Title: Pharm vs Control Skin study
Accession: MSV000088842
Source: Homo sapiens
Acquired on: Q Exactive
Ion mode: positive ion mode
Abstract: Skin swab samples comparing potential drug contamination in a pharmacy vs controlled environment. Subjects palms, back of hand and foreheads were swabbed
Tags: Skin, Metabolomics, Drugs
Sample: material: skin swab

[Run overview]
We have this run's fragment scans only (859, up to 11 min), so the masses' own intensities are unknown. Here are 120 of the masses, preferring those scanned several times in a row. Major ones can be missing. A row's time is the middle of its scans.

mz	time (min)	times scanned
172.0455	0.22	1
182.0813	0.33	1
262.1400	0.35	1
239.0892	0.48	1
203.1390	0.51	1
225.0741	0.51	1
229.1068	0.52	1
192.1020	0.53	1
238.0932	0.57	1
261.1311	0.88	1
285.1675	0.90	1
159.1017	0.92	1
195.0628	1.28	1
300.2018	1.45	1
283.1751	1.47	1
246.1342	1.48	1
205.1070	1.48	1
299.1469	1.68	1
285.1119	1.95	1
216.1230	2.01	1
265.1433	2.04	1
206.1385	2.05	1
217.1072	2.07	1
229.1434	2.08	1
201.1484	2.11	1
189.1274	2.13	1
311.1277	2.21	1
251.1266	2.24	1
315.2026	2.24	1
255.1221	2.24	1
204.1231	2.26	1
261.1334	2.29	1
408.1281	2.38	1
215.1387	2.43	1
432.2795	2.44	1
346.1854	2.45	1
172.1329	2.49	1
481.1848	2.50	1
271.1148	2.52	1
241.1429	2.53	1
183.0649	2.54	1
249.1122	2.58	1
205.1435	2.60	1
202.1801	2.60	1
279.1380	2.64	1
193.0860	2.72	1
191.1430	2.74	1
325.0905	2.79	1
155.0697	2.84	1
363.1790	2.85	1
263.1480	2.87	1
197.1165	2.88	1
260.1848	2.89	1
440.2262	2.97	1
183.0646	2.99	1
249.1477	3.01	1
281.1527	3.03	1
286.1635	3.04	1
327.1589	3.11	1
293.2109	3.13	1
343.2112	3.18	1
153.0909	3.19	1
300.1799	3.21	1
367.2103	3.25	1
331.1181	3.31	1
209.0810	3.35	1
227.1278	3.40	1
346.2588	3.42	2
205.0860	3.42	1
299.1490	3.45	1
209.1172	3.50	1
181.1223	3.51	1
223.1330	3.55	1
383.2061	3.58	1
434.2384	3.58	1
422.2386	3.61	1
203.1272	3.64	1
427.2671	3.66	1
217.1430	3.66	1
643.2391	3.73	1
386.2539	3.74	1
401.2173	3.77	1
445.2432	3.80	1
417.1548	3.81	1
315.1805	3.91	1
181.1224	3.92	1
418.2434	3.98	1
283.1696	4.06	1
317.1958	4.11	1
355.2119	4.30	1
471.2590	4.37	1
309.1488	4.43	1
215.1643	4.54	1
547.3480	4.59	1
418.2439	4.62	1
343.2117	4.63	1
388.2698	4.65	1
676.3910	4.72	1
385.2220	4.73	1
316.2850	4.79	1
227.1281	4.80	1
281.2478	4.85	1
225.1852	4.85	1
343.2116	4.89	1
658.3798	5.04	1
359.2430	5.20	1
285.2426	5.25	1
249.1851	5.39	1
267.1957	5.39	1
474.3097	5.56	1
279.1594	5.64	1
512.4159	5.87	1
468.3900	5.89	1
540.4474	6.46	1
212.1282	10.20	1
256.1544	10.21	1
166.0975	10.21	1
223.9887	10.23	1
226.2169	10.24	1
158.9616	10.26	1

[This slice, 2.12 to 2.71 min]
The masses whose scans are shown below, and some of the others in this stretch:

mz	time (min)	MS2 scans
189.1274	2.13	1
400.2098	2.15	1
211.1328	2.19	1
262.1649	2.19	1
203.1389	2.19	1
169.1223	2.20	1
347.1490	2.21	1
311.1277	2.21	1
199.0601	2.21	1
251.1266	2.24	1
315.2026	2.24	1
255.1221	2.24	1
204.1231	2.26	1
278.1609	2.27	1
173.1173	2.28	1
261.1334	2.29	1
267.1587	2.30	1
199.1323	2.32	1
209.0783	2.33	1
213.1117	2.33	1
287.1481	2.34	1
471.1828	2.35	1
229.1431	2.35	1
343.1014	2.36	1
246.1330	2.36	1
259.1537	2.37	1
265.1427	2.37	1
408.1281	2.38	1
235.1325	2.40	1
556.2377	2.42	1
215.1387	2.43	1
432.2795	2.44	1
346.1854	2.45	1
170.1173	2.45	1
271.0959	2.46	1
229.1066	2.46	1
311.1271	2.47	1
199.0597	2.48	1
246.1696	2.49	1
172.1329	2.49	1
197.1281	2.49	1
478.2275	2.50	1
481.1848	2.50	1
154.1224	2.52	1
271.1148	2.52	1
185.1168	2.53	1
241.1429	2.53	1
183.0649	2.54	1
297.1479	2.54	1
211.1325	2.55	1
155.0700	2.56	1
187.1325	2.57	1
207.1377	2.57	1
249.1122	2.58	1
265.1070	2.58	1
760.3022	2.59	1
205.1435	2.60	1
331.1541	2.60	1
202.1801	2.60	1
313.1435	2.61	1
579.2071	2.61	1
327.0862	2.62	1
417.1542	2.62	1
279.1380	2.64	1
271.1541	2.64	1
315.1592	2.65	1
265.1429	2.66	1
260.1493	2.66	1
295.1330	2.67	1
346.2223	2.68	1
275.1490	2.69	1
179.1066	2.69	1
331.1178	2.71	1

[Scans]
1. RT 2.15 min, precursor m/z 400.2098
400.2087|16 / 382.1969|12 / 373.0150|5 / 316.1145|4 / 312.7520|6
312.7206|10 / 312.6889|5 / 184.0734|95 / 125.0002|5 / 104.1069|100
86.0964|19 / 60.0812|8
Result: A weak lead: LPC 8:0;O, C16H34NO8P, [M+H]+. (p = 0.61).
Peak assignments: 400.2087 = C16H35NO8P+ (precursor); 316.1145 = C10H23NO8P+; 184.0734 = C5H15NO4P+; 125.0002 = C2H6O4P+; 104.1069 = C5H14NO+; 86.0964 = C5H12N+; 60.0812 = C3H10N+

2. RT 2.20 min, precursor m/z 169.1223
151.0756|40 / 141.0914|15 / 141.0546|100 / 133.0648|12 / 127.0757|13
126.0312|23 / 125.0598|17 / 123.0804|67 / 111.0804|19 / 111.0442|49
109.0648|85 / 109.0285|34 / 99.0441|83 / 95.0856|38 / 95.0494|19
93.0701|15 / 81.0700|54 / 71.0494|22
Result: Ion C10H17O2+, likely [M+H]+ of C10H16O2; structure open. (p = 0.92).
Peak assignments: 141.0914 = C8H13O2+; 127.0757 = C7H11O2+; 125.0598 = C7H9O2+; 111.0804 = C7H11O+; 111.0442 = C6H7O2+; 109.0648 = C7H9O+; 99.0441 = C5H7O2+; 95.0856 = C7H11+; 95.0494 = C6H7O+; 93.0701 = C7H9+; 81.0700 = C6H9+; 71.0494 = C4H7O+

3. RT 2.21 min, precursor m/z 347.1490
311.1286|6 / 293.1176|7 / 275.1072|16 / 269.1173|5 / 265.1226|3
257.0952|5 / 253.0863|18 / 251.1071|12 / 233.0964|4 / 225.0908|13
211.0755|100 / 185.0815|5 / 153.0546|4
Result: [M+H]+ of C19H22O6; a weak lead is Oc1ccc2cc1-c1cc(ccc1O)CC(O)C(O)CC(O)C(O)C2 or something close to it. (p = 0.50).
Structure candidates for C19H22O6 [M+H]+, most likely first: Oc1ccc2cc1-c1cc(ccc1O)CC(O)C(O)CC(O)C(O)C2 (35%); Oc1ccc2cc1-c1cc(ccc1O)CC(O)C(O)C(O)CC(O)C2 (11%); none of these (54%)
Peak assignments: 311.1286 = C19H19O4+; 293.1176 = C19H17O3+; 275.1072 = C19H15O2+; 269.1173 = C17H17O3+; 257.0952 = C19H13O+; 253.0863 = C16H13O3+; 251.1071 = C17H15O2+; 233.0964 = C17H13O+; 225.0908 = C15H13O2+; 211.0755 = C14H11O2+; 185.0815 = C9H13O4+

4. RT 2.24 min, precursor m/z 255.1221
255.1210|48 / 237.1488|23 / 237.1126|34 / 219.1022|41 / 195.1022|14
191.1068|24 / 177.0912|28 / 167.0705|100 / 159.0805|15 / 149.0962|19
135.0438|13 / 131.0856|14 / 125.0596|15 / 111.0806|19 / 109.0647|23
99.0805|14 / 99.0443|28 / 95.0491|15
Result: Ion C13H19O5+, likely [M+H]+ of C13H18O5; structure open. A better scan would help confirm this. (p = 0.77).
Peak assignments: 255.1210 = C13H19O5+ (precursor); 237.1126 = C13H17O4+; 219.1022 = C13H15O3+; 195.1022 = C11H15O3+; 191.1068 = C12H15O2+; 177.0912 = C11H13O2+; 167.0705 = C9H11O3+; 159.0805 = C11H11O+; 149.0962 = C10H13O+; 135.0438 = C8H7O2+; 131.0856 = C10H11+; 125.0596 = C7H9O2+; 111.0806 = C7H11O+; 109.0647 = C7H9O+; 99.0805 = C6H11O+; 99.0443 = C5H7O2+; 95.0491 = C6H7O+

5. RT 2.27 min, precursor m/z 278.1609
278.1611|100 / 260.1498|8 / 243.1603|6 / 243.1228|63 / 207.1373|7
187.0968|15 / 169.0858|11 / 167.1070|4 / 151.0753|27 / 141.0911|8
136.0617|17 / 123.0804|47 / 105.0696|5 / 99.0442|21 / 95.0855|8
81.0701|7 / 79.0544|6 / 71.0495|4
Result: Ion C12H24NO6+, likely [M+NH4]+ of C12H20O6; structure open. A better scan would help confirm this. (p = 0.77).
Peak assignments: 278.1611 = C12H24NO6+ (precursor); 260.1498 = C12H22NO5+; 243.1228 = C12H19O5+; 187.0968 = C9H15O4+; 169.0858 = C9H13O3+; 167.1070 = C10H15O2+; 151.0753 = C9H11O2+; 141.0911 = C8H13O2+; 105.0696 = C8H9+; 99.0442 = C5H7O2+; 95.0855 = C7H11+; 81.0701 = C6H9+; 79.0544 = C6H7+; 71.0495 = C4H7O+

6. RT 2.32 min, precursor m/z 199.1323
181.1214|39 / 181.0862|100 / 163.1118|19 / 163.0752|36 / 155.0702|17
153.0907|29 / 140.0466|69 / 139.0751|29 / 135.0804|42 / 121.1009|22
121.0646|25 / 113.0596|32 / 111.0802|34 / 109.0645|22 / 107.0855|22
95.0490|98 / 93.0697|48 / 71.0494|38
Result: Ion C11H19O3+, likely [M+H]+ of C11H18O3; structure open. (p = 0.84).
Peak assignments: 163.1118 = C11H15O+; 155.0702 = C8H11O3+; 153.0907 = C9H13O2+; 139.0751 = C8H11O2+; 135.0804 = C9H11O+; 121.1009 = C9H13+; 121.0646 = C8H9O+; 113.0596 = C6H9O2+; 111.0802 = C7H11O+; 109.0645 = C7H9O+; 107.0855 = C8H11+; 95.0490 = C6H7O+; 93.0697 = C7H9+; 71.0494 = C4H7O+

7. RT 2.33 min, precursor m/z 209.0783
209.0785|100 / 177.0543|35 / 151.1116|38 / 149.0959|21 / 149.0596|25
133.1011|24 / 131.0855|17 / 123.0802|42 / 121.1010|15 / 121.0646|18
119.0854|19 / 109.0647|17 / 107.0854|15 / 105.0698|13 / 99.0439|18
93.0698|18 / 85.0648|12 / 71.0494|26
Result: Ion C9H14NaO4+, likely [M+Na]+ of C9H14O4; structure open. This ion alone may not settle the call. (p = 0.79).
Peak assignments: 209.0785 = C9H14NaO4+ (precursor); 149.0596 = C9H9O2+; 121.0646 = C8H9O+; 109.0647 = C7H9O+; 107.0854 = C8H11+; 105.0698 = C8H9+; 99.0439 = C5H7O2+; 93.0698 = C7H9+; 85.0648 = C5H9O+; 71.0494 = C4H7O+

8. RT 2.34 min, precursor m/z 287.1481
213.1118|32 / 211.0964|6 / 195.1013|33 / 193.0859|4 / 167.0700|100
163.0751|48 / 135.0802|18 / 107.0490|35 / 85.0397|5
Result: [M+H]+ of C14H22O6; best candidate, uncertain: COc1cc(CCCO)cc(OC)c1OC(CO)CO. (p = 0.68). Likely class: Benzene and substituted derivatives.
Structure candidates for C14H22O6 [M+H]+, most likely first: COc1cc(CCCO)cc(OC)c1OC(CO)CO (68%); none of these (32%)
Peak assignments: 213.1118 = C11H17O4+; 211.0964 = C11H15O4+; 195.1013 = C11H15O3+; 167.0700 = C9H11O3+; 135.0802 = C9H11O+; 107.0490 = C7H7O+

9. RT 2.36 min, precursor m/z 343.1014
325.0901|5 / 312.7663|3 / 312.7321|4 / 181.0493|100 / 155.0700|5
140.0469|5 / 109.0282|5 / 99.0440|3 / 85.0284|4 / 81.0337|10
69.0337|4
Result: [M+H-H2O]+ of C15H20O10; a weak lead is COc1cc(C(=O)OCC2OC(O)C(O)C(O)C2O)cc(OC)c1O or something close to it. (p = 0.58). Likely class: Tannins.
Peak assignments: 181.0493 = C9H9O4+; 155.0700 = C8H11O3+; 109.0282 = C6H5O2+; 85.0284 = C4H5O2+; 81.0337 = C5H5O+

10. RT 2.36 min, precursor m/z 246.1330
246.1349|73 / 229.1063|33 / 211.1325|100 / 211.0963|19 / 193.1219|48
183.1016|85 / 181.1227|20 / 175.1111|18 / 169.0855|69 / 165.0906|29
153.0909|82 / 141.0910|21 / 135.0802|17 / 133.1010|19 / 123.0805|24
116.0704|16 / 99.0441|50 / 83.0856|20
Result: Ion C11H20NO5+, likely [M+NH4]+ of C11H16O5; structure open. (p = 0.81).
Peak assignments: 246.1349 = C11H20NO5+ (precursor); 229.1063 = C11H17O5+; 211.0963 = C11H15O4+; 183.1016 = C10H15O3+; 169.0855 = C9H13O3+; 165.0906 = C10H13O2+; 153.0909 = C9H13O2+; 141.0910 = C8H13O2+; 135.0802 = C9H11O+; 133.1010 = C10H13+; 99.0441 = C5H7O2+; 83.0856 = C6H11+

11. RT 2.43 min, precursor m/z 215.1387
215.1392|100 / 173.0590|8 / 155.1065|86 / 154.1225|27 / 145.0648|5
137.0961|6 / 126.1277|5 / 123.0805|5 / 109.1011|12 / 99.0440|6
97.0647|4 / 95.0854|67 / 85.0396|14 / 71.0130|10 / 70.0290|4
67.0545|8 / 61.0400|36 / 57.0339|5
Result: [M+H]+ of C10H18N2O3; best candidate, uncertain: Dethiobiotin, CC1NC(=O)NC1CCCCCC(=O)O. (p = 0.59).
Structure candidates for C10H18N2O3 [M+H]+, most likely first: Dethiobiotin, CC1NC(=O)NC1CCCCCC(=O)O (59%); none of these (41%)
Peak assignments: 215.1392 = C10H19N2O3+ (precursor); 155.1065 = C9H15O2+; 154.1225 = C9H16NO+; 137.0961 = C9H13O+; 126.1277 = C8H16N+; 109.1011 = C8H13+; 99.0440 = C5H7O2+; 97.0647 = C6H9O+; 95.0854 = C7H11+; 85.0396 = C3H5N2O+; 71.0130 = C3H3O2+; 70.0290 = C3H4NO+; 67.0545 = C5H7+; 57.0339 = C3H5O+

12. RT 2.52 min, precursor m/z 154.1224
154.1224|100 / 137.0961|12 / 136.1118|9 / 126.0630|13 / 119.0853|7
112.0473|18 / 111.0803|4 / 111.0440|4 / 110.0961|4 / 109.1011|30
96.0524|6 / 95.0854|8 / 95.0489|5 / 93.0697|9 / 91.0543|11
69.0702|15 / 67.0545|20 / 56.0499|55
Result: The ion is C9H16NO+. (p = 1.00).
Peak assignments: 154.1224 = C9H16NO+ (precursor); 137.0961 = C9H13O+; 136.1118 = C9H14N+; 119.0853 = C9H11+; 111.0803 = C7H11O+; 110.0961 = C7H12N+; 109.1011 = C8H13+; 95.0854 = C7H11+; 95.0489 = C6H7O+; 93.0697 = C7H9+; 91.0543 = C7H7+; 69.0702 = C5H9+; 67.0545 = C5H7+; 56.0499 = C3H6N+

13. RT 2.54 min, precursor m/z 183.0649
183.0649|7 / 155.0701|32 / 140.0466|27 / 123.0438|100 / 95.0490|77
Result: [M+H]+, C9H10O4, COc1cc(C=O)cc(OC)c1O, Syringaldehyde [level 2]. Compound class: Benzenoids / Phenols.
Peak assignments: 183.0649 = C9H11O4+ (precursor); 155.0701 = C8H11O3+; 140.0466 = C7H8O3+•; 123.0438 = C7H7O2+; 95.0490 = C6H7O+

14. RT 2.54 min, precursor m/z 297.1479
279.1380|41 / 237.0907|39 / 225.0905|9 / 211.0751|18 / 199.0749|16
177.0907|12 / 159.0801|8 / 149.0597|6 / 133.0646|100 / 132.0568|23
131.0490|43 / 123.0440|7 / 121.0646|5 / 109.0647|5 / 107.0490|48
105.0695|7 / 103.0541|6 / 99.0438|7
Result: Ion C19H21O3+, likely [M+H]+ of C19H20O3; structure open. (p = 0.79).
Structure candidates for C19H20O3 [M+H]+, most likely first: acerogenin C, O=C1CCCCc2ccc(O)c(c2)Oc2ccc(cc2)CC1 (9%); Acerogenin L, O=C1CCCCc2ccc(cc2)Oc2cc(ccc2O)CC1 (6%); none of these (85%)
Peak assignments: 279.1380 = C19H19O2+; 237.0907 = C16H13O2+; 225.0905 = C15H13O2+; 211.0751 = C14H11O2+; 199.0749 = C13H11O2+; 177.0907 = C11H13O2+; 159.0801 = C11H11O+; 149.0597 = C9H9O2+; 133.0646 = C9H9O+; 132.0568 = C9H8O+•; 131.0490 = C9H7O+; 123.0440 = C7H7O2+; 121.0646 = C8H9O+; 109.0647 = C7H9O+; 107.0490 = C7H7O+; 105.0695 = C8H9+; 103.0541 = C8H7+; 99.0438 = C5H7O2+

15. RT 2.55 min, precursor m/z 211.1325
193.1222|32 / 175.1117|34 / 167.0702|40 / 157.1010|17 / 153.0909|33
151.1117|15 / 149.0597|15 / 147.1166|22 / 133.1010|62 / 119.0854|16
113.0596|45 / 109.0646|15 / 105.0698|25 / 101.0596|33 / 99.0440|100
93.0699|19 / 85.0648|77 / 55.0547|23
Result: The ion is C12H19O3+. (p = 1.00).
Peak assignments: 193.1222 = C12H17O2+; 175.1117 = C12H15O+; 167.0702 = C9H11O3+; 157.1010 = C12H13+; 153.0909 = C9H13O2+; 151.1117 = C10H15O+; 149.0597 = C9H9O2+; 147.1166 = C11H15+; 133.1010 = C10H13+; 119.0854 = C9H11+; 113.0596 = C6H9O2+; 109.0646 = C7H9O+; 105.0698 = C8H9+; 101.0596 = C5H9O2+; 99.0440 = C5H7O2+; 93.0699 = C7H9+; 85.0648 = C5H9O+; 55.0547 = C4H7+

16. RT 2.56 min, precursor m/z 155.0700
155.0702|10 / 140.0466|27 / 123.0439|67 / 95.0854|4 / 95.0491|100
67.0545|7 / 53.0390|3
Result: The ion is C8H11O3+. Possibly formed in the source. (p = 1.00).
Peak assignments: 155.0702 = C8H11O3+ (precursor); 140.0466 = C7H8O3+•; 123.0439 = C7H7O2+; 95.0491 = C6H7O+; 67.0545 = C5H7+

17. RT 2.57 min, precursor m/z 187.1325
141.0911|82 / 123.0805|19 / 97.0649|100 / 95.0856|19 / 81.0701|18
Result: Ion C10H19O3+, likely [M+H]+ of C10H18O3; structure open. (p = 0.96).
Structure candidates for C10H18O3 [M+H]+, most likely first: ethyl 3-(oxan-3-yl)propanoate, CCOC(=O)CCC1CCCOC1 (9%); ethyl 2-(2-methyloxan-4-yl)acetate, CCOC(=O)CC1CCOC(C)C1 (4%); none of these (87%)
Peak assignments: 141.0911 = C8H13O2+; 97.0649 = C6H9O+; 95.0856 = C7H11+; 81.0701 = C6H9+

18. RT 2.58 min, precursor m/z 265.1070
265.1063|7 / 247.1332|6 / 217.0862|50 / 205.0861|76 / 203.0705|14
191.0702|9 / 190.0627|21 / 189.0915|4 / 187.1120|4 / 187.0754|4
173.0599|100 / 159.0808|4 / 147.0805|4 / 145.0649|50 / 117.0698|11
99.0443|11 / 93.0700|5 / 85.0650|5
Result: The ion is C14H17O5+. (p = 1.00).
Peak assignments: 265.1063 = C14H17O5+ (precursor); 217.0862 = C13H13O3+; 205.0861 = C12H13O3+; 203.0705 = C12H11O3+; 191.0702 = C11H11O3+; 190.0627 = C11H10O3+•; 189.0915 = C12H13O2+; 187.1120 = C13H15O+; 187.0754 = C12H11O2+; 173.0599 = C11H9O2+; 159.0808 = C11H11O+; 147.0805 = C10H11O+; 145.0649 = C10H9O+; 117.0698 = C9H9+; 99.0443 = C5H7O2+; 93.0700 = C7H9+; 85.0650 = C5H9O+

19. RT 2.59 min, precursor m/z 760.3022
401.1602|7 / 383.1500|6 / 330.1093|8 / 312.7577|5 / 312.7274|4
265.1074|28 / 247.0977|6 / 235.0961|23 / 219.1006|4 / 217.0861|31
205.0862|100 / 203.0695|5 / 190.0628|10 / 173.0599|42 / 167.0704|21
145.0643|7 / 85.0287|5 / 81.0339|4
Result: C34H46O18, seen as [M+NH4]+. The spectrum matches Eleutheroside E, COc1cc(C2OCC3C(c4cc(OC)c(OC5OC(CO)C(O)C(O)C5O)c(OC)c4)OCC23)cc(OC)c1OC1OC(CO)C(O)C(O)C1O (MSI level 2). Stereochemistry is not determined. Class: Lignan glycosides.
Peak assignments: 401.1602 = C22H25O7+; 383.1500 = C22H23O6+; 265.1074 = C14H17O5+; 247.0977 = C14H15O4+; 235.0961 = C13H15O4+; 217.0861 = C13H13O3+; 205.0862 = C12H13O3+; 203.0695 = C12H11O3+; 173.0599 = C11H9O2+; 167.0704 = C9H11O3+

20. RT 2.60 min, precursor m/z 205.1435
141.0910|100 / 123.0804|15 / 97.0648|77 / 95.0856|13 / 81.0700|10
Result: Ion C10H21O4+, likely [M+H]+ of C10H20O4; structure open. (p = 0.99).
Peak assignments: 141.0910 = C8H13O2+; 97.0648 = C6H9O+; 95.0856 = C7H11+; 81.0700 = C6H9+

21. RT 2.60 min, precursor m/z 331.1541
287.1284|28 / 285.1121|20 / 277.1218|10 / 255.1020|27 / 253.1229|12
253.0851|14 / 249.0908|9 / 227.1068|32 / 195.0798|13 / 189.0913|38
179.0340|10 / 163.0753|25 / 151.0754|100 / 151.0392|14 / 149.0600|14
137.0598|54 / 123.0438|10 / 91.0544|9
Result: The ion is C19H23O5+. (p = 1.00).
Peak assignments: 287.1284 = C17H19O4+; 285.1121 = C17H17O4+; 277.1218 = C19H17O2+; 255.1020 = C16H15O3+; 253.1229 = C17H17O2+; 253.0851 = C16H13O3+; 249.0908 = C17H13O2+; 227.1068 = C15H15O2+; 195.0798 = C14H11O+; 189.0913 = C12H13O2+; 179.0340 = C9H7O4+; 163.0753 = C10H11O2+; 151.0754 = C9H11O2+; 151.0392 = C8H7O3+; 149.0600 = C9H9O2+; 137.0598 = C8H9O2+; 123.0438 = C7H7O2+; 91.0544 = C7H7+

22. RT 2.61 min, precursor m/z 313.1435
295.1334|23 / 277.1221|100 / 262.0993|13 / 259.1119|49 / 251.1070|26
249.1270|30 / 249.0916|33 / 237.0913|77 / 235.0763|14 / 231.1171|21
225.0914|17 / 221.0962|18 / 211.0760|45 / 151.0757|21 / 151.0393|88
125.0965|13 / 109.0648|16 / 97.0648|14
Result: The ion is C19H21O4+. (p = 1.00).
Peak assignments: 295.1334 = C19H19O3+; 277.1221 = C19H17O2+; 262.0993 = C18H14O2+•; 259.1119 = C19H15O+; 251.1070 = C17H15O2+; 249.1270 = C18H17O+; 249.0916 = C17H13O2+; 237.0913 = C16H13O2+; 235.0763 = C16H11O2+; 231.1171 = C18H15+; 225.0914 = C15H13O2+; 221.0962 = C16H13O+; 211.0760 = C14H11O2+; 151.0757 = C9H11O2+; 151.0393 = C8H7O3+; 125.0965 = C8H13O+; 109.0648 = C7H9O+; 97.0648 = C6H9O+

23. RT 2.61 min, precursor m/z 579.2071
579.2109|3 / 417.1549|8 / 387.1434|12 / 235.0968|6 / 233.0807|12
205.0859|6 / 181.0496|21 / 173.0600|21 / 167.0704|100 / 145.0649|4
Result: The ion is C28H35O13+. (p = 1.00). Likely class: Lignan glycosides.
Peak assignments: 579.2109 = C28H35O13+ (precursor); 417.1549 = C22H25O8+; 387.1434 = C21H23O7+; 235.0968 = C13H15O4+; 233.0807 = C13H13O4+; 205.0859 = C12H13O3+; 181.0496 = C9H9O4+; 173.0600 = C11H9O2+; 167.0704 = C9H11O3+

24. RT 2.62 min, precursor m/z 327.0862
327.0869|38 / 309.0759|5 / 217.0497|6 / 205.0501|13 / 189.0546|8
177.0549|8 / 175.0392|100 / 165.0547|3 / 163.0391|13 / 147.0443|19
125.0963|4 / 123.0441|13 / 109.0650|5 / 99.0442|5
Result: The ion is C18H15O6+. (p = 1.00). Likely class: Flavonoids.
Peak assignments: 327.0869 = C18H15O6+ (precursor); 309.0759 = C18H13O5+; 217.0497 = C12H9O4+; 205.0501 = C11H9O4+; 189.0546 = C11H9O3+; 177.0549 = C10H9O3+; 175.0392 = C10H7O3+; 163.0391 = C9H7O3+; 147.0443 = C9H7O2+; 123.0441 = C7H7O2+; 109.0650 = C7H9O+; 99.0442 = C5H7O2+

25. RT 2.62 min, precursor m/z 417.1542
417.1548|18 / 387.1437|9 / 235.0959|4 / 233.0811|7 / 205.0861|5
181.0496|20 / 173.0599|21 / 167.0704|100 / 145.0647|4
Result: The ion is C22H25O8+. (p = 0.99). Likely class: Furanoid lignans.
Peak assignments: 417.1548 = C22H25O8+ (precursor); 387.1437 = C21H23O7+; 233.0811 = C13H13O4+; 205.0861 = C12H13O3+; 181.0496 = C9H9O4+; 173.0599 = C11H9O2+; 167.0704 = C9H11O3+; 145.0647 = C10H9O+

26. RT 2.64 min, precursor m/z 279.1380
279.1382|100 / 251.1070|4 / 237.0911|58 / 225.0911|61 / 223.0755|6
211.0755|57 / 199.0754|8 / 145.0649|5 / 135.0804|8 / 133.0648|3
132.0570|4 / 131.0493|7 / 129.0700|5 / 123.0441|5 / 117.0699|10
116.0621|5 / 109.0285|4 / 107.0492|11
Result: The ion is C19H19O2+. (p = 0.99).
Peak assignments: 279.1382 = C19H19O2+ (precursor); 251.1070 = C17H15O2+; 237.0911 = C16H13O2+; 225.0911 = C15H13O2+; 223.0755 = C15H11O2+; 211.0755 = C14H11O2+; 199.0754 = C13H11O2+; 145.0649 = C10H9O+; 135.0804 = C9H11O+; 133.0648 = C9H9O+; 131.0493 = C9H7O+; 129.0700 = C10H9+; 123.0441 = C7H7O2+; 117.0699 = C9H9+; 109.0285 = C6H5O2+; 107.0492 = C7H7O+

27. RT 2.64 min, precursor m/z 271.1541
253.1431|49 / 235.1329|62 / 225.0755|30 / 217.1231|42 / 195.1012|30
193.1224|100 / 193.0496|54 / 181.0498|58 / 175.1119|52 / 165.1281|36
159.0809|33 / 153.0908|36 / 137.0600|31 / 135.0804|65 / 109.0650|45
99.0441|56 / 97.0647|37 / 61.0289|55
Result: The ion is C14H23O5+. (p = 1.00).
Peak assignments: 253.1431 = C14H21O4+; 235.1329 = C14H19O3+; 217.1231 = C14H17O2+; 195.1012 = C11H15O3+; 193.1224 = C12H17O2+; 175.1119 = C12H15O+; 165.1281 = C11H17O+; 159.0809 = C11H11O+; 153.0908 = C9H13O2+; 137.0600 = C8H9O2+; 135.0804 = C9H11O+; 109.0650 = C7H9O+; 99.0441 = C5H7O2+; 97.0647 = C6H9O+; 61.0289 = C2H5O2+

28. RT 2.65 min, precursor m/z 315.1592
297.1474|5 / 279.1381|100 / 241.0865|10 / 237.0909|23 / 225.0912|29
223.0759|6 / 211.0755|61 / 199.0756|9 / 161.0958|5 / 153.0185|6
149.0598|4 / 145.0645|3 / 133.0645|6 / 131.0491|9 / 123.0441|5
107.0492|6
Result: The ion is C19H23O4+. (p = 1.00).
Peak assignments: 297.1474 = C19H21O3+; 279.1381 = C19H19O2+; 241.0865 = C15H13O3+; 237.0909 = C16H13O2+; 225.0912 = C15H13O2+; 211.0755 = C14H11O2+; 199.0756 = C13H11O2+; 161.0958 = C11H13O+; 153.0185 = C7H5O4+; 149.0598 = C9H9O2+; 133.0645 = C9H9O+; 131.0491 = C9H7O+; 123.0441 = C7H7O2+; 107.0492 = C7H7O+

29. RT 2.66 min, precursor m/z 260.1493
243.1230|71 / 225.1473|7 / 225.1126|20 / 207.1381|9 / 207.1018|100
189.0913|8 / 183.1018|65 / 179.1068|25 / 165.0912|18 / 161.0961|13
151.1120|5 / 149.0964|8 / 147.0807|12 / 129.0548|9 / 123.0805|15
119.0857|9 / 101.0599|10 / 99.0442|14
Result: Ion C12H22NO5+, likely [M+NH4]+ of C12H18O5; structure open. (p = 0.98).
Structure candidates for C12H18O5 [M+NH4]+, most likely first: O=C(O)CC1CCC2OC3CC2(CCC3O)O1 (9%); 8-hydroxy-2,7-dimethyldeca-2,4-dienedioic acid, CC(=CC=CCC(C)C(O)CC(=O)O)C(=O)O (4%); none of these (87%)
Peak assignments: 243.1230 = C12H19O5+; 225.1126 = C12H17O4+; 207.1018 = C12H15O3+; 189.0913 = C12H13O2+; 183.1018 = C10H15O3+; 179.1068 = C11H15O2+; 165.0912 = C10H13O2+; 161.0961 = C11H13O+; 151.1120 = C10H15O+; 149.0964 = C10H13O+; 147.0807 = C10H11O+; 129.0548 = C6H9O3+; 119.0857 = C9H11+; 101.0599 = C5H9O2+; 99.0442 = C5H7O2+

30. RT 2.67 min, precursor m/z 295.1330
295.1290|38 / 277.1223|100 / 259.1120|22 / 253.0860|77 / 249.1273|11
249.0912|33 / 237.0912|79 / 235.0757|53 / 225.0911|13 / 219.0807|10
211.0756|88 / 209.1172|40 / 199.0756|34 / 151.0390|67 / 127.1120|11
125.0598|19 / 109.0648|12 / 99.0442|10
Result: The ion is C19H19O3+. (p = 1.00).
Peak assignments: 277.1223 = C19H17O2+; 259.1120 = C19H15O+; 253.0860 = C16H13O3+; 249.1273 = C18H17O+; 249.0912 = C17H13O2+; 237.0912 = C16H13O2+; 235.0757 = C16H11O2+; 225.0911 = C15H13O2+; 219.0807 = C16H11O+; 211.0756 = C14H11O2+; 199.0756 = C13H11O2+; 151.0390 = C8H7O3+; 125.0598 = C7H9O2+; 109.0648 = C7H9O+; 99.0442 = C5H7O2+

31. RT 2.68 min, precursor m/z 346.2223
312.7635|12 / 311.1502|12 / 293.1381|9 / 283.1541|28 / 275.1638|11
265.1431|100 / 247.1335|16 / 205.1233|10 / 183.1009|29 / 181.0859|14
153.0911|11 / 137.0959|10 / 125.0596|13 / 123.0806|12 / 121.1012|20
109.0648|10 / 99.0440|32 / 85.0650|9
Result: Ion C17H32NO6+, likely [M+NH4]+ of C17H28O6; structure open. (p = 0.94).
Peak assignments: 283.1541 = C15H23O5+; 275.1638 = C17H23O3+; 265.1431 = C15H21O4+; 247.1335 = C15H19O3+; 183.1009 = C10H15O3+; 181.0859 = C10H13O3+; 153.0911 = C9H13O2+; 137.0959 = C9H13O+; 125.0596 = C7H9O2+; 121.1012 = C9H13+; 109.0648 = C7H9O+; 99.0440 = C5H7O2+; 85.0650 = C5H9O+

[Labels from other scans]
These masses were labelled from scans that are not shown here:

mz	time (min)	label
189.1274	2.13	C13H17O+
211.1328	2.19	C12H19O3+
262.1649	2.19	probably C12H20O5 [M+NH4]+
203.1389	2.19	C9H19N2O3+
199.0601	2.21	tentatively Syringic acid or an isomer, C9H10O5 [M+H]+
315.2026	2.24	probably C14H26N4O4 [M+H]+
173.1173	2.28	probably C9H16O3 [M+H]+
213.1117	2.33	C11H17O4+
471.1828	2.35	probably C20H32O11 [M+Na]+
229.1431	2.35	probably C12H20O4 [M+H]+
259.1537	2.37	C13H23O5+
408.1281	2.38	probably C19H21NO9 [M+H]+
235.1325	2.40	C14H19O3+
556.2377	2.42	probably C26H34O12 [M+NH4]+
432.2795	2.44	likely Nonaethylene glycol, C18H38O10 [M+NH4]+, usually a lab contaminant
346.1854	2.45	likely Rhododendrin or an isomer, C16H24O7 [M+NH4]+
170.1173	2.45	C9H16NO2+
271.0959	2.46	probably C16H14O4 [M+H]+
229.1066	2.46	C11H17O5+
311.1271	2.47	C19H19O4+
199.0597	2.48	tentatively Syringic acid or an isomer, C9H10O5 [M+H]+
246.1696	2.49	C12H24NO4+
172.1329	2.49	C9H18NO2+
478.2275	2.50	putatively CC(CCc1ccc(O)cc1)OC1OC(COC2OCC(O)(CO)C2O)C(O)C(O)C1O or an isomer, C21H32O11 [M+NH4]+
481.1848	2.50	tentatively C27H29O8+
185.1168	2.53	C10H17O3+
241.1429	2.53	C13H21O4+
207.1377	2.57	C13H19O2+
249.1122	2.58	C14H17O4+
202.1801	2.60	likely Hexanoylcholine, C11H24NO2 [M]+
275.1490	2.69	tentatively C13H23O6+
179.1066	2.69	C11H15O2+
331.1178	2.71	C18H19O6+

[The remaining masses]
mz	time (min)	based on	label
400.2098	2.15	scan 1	tentatively LPC 8:0;O, C16H34NO8P [M+H]+
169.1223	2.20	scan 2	probably C10H16O2 [M+H]+
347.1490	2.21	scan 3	tentatively Oc1ccc2cc1-c1cc(ccc1O)CC(O)C(O)CC(O)C(O)C2 or an isomer, C19H22O6 [M+H]+
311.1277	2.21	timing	probably [M+H-2H2O]+ of the molecule that gives 347.1490 (tentatively Oc1ccc2cc1-c1cc(ccc1O)CC(O)C(O)CC(O)C(O)C2 or an isomer)
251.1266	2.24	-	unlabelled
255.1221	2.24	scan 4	probably C13H18O5 [M+H]+
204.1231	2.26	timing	probably [M+NH4]+ of the molecule that gives 209.0783 (C9H14O4)
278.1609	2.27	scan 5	probably C12H20O6 [M+NH4]+
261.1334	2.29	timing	probably [M+H]+ of the molecule that gives 278.1609 (C12H20O6)
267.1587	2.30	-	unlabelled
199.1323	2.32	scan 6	probably C11H18O3 [M+H]+
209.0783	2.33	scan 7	probably C9H14O4 [M+Na]+
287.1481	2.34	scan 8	tentatively COc1cc(CCCO)cc(OC)c1OC(CO)CO, C14H22O6 [M+H]+
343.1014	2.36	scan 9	tentatively COc1cc(C(=O)OCC2OC(O)C(O)C(O)C2O)cc(OC)c1O or an isomer, C15H20O10 [M+H-H2O]+
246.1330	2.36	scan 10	probably C11H16O5 [M+NH4]+
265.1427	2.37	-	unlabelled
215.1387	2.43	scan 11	tentatively Dethiobiotin, C10H18N2O3 [M+H]+
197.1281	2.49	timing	probably [M+H-H2O]+ of the molecule that gives 215.1387 (tentatively Dethiobiotin)
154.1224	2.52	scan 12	C9H16NO+
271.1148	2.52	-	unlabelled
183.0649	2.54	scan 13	putatively Syringaldehyde, C9H10O4 [M+H]+
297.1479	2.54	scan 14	probably C19H20O3 [M+H]+
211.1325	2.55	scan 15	C12H19O3+
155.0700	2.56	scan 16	C8H11O3+
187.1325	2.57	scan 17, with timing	probably [M+H-H2O]+ of the molecule that gives 205.1435 (C10H20O4)
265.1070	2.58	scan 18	C14H17O5+
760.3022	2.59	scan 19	putatively Eleutheroside E or an isomer, C34H46O18 [M+NH4]+
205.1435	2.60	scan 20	probably C10H20O4 [M+H]+
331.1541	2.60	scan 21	C19H23O5+
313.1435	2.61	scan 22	C19H21O4+
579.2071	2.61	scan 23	C28H35O13+
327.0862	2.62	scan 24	C18H15O6+
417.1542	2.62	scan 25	C22H25O8+
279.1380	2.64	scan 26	C19H19O2+
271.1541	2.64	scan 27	C14H23O5+
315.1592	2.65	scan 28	C19H23O4+
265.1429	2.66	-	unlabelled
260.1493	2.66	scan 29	probably C12H18O5 [M+NH4]+
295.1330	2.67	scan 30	C19H19O3+
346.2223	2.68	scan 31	probably C17H28O6 [M+NH4]+

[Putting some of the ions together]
- At 2.21 min, 2 masses probably come from one molecule, tentatively Oc1ccc2cc1-c1cc(ccc1O)CC(O)C(O)CC(O)C(O)C2 or an isomer (C19H22O6): 347.1490 [M+H]+ and 311.1277 [M+H-2H2O]+.
- At 2.27 min, 2 masses probably come from one molecule, C12H20O6: 278.1609 [M+NH4]+ and 261.1334 [M+H]+.
- At 2.33 min, 2 masses probably come from one molecule, C9H14O4: 209.0783 [M+Na]+ and 204.1231 [M+NH4]+.
- At 2.43 min, 2 masses probably come from one molecule, tentatively Dethiobiotin (C10H18N2O3): 215.1387 [M+H]+ and 197.1281 [M+H-H2O]+.
- At 2.60 min, 2 masses probably come from one molecule, C10H20O4: 205.1435 [M+H]+ and 187.1325 [M+H-H2O]+.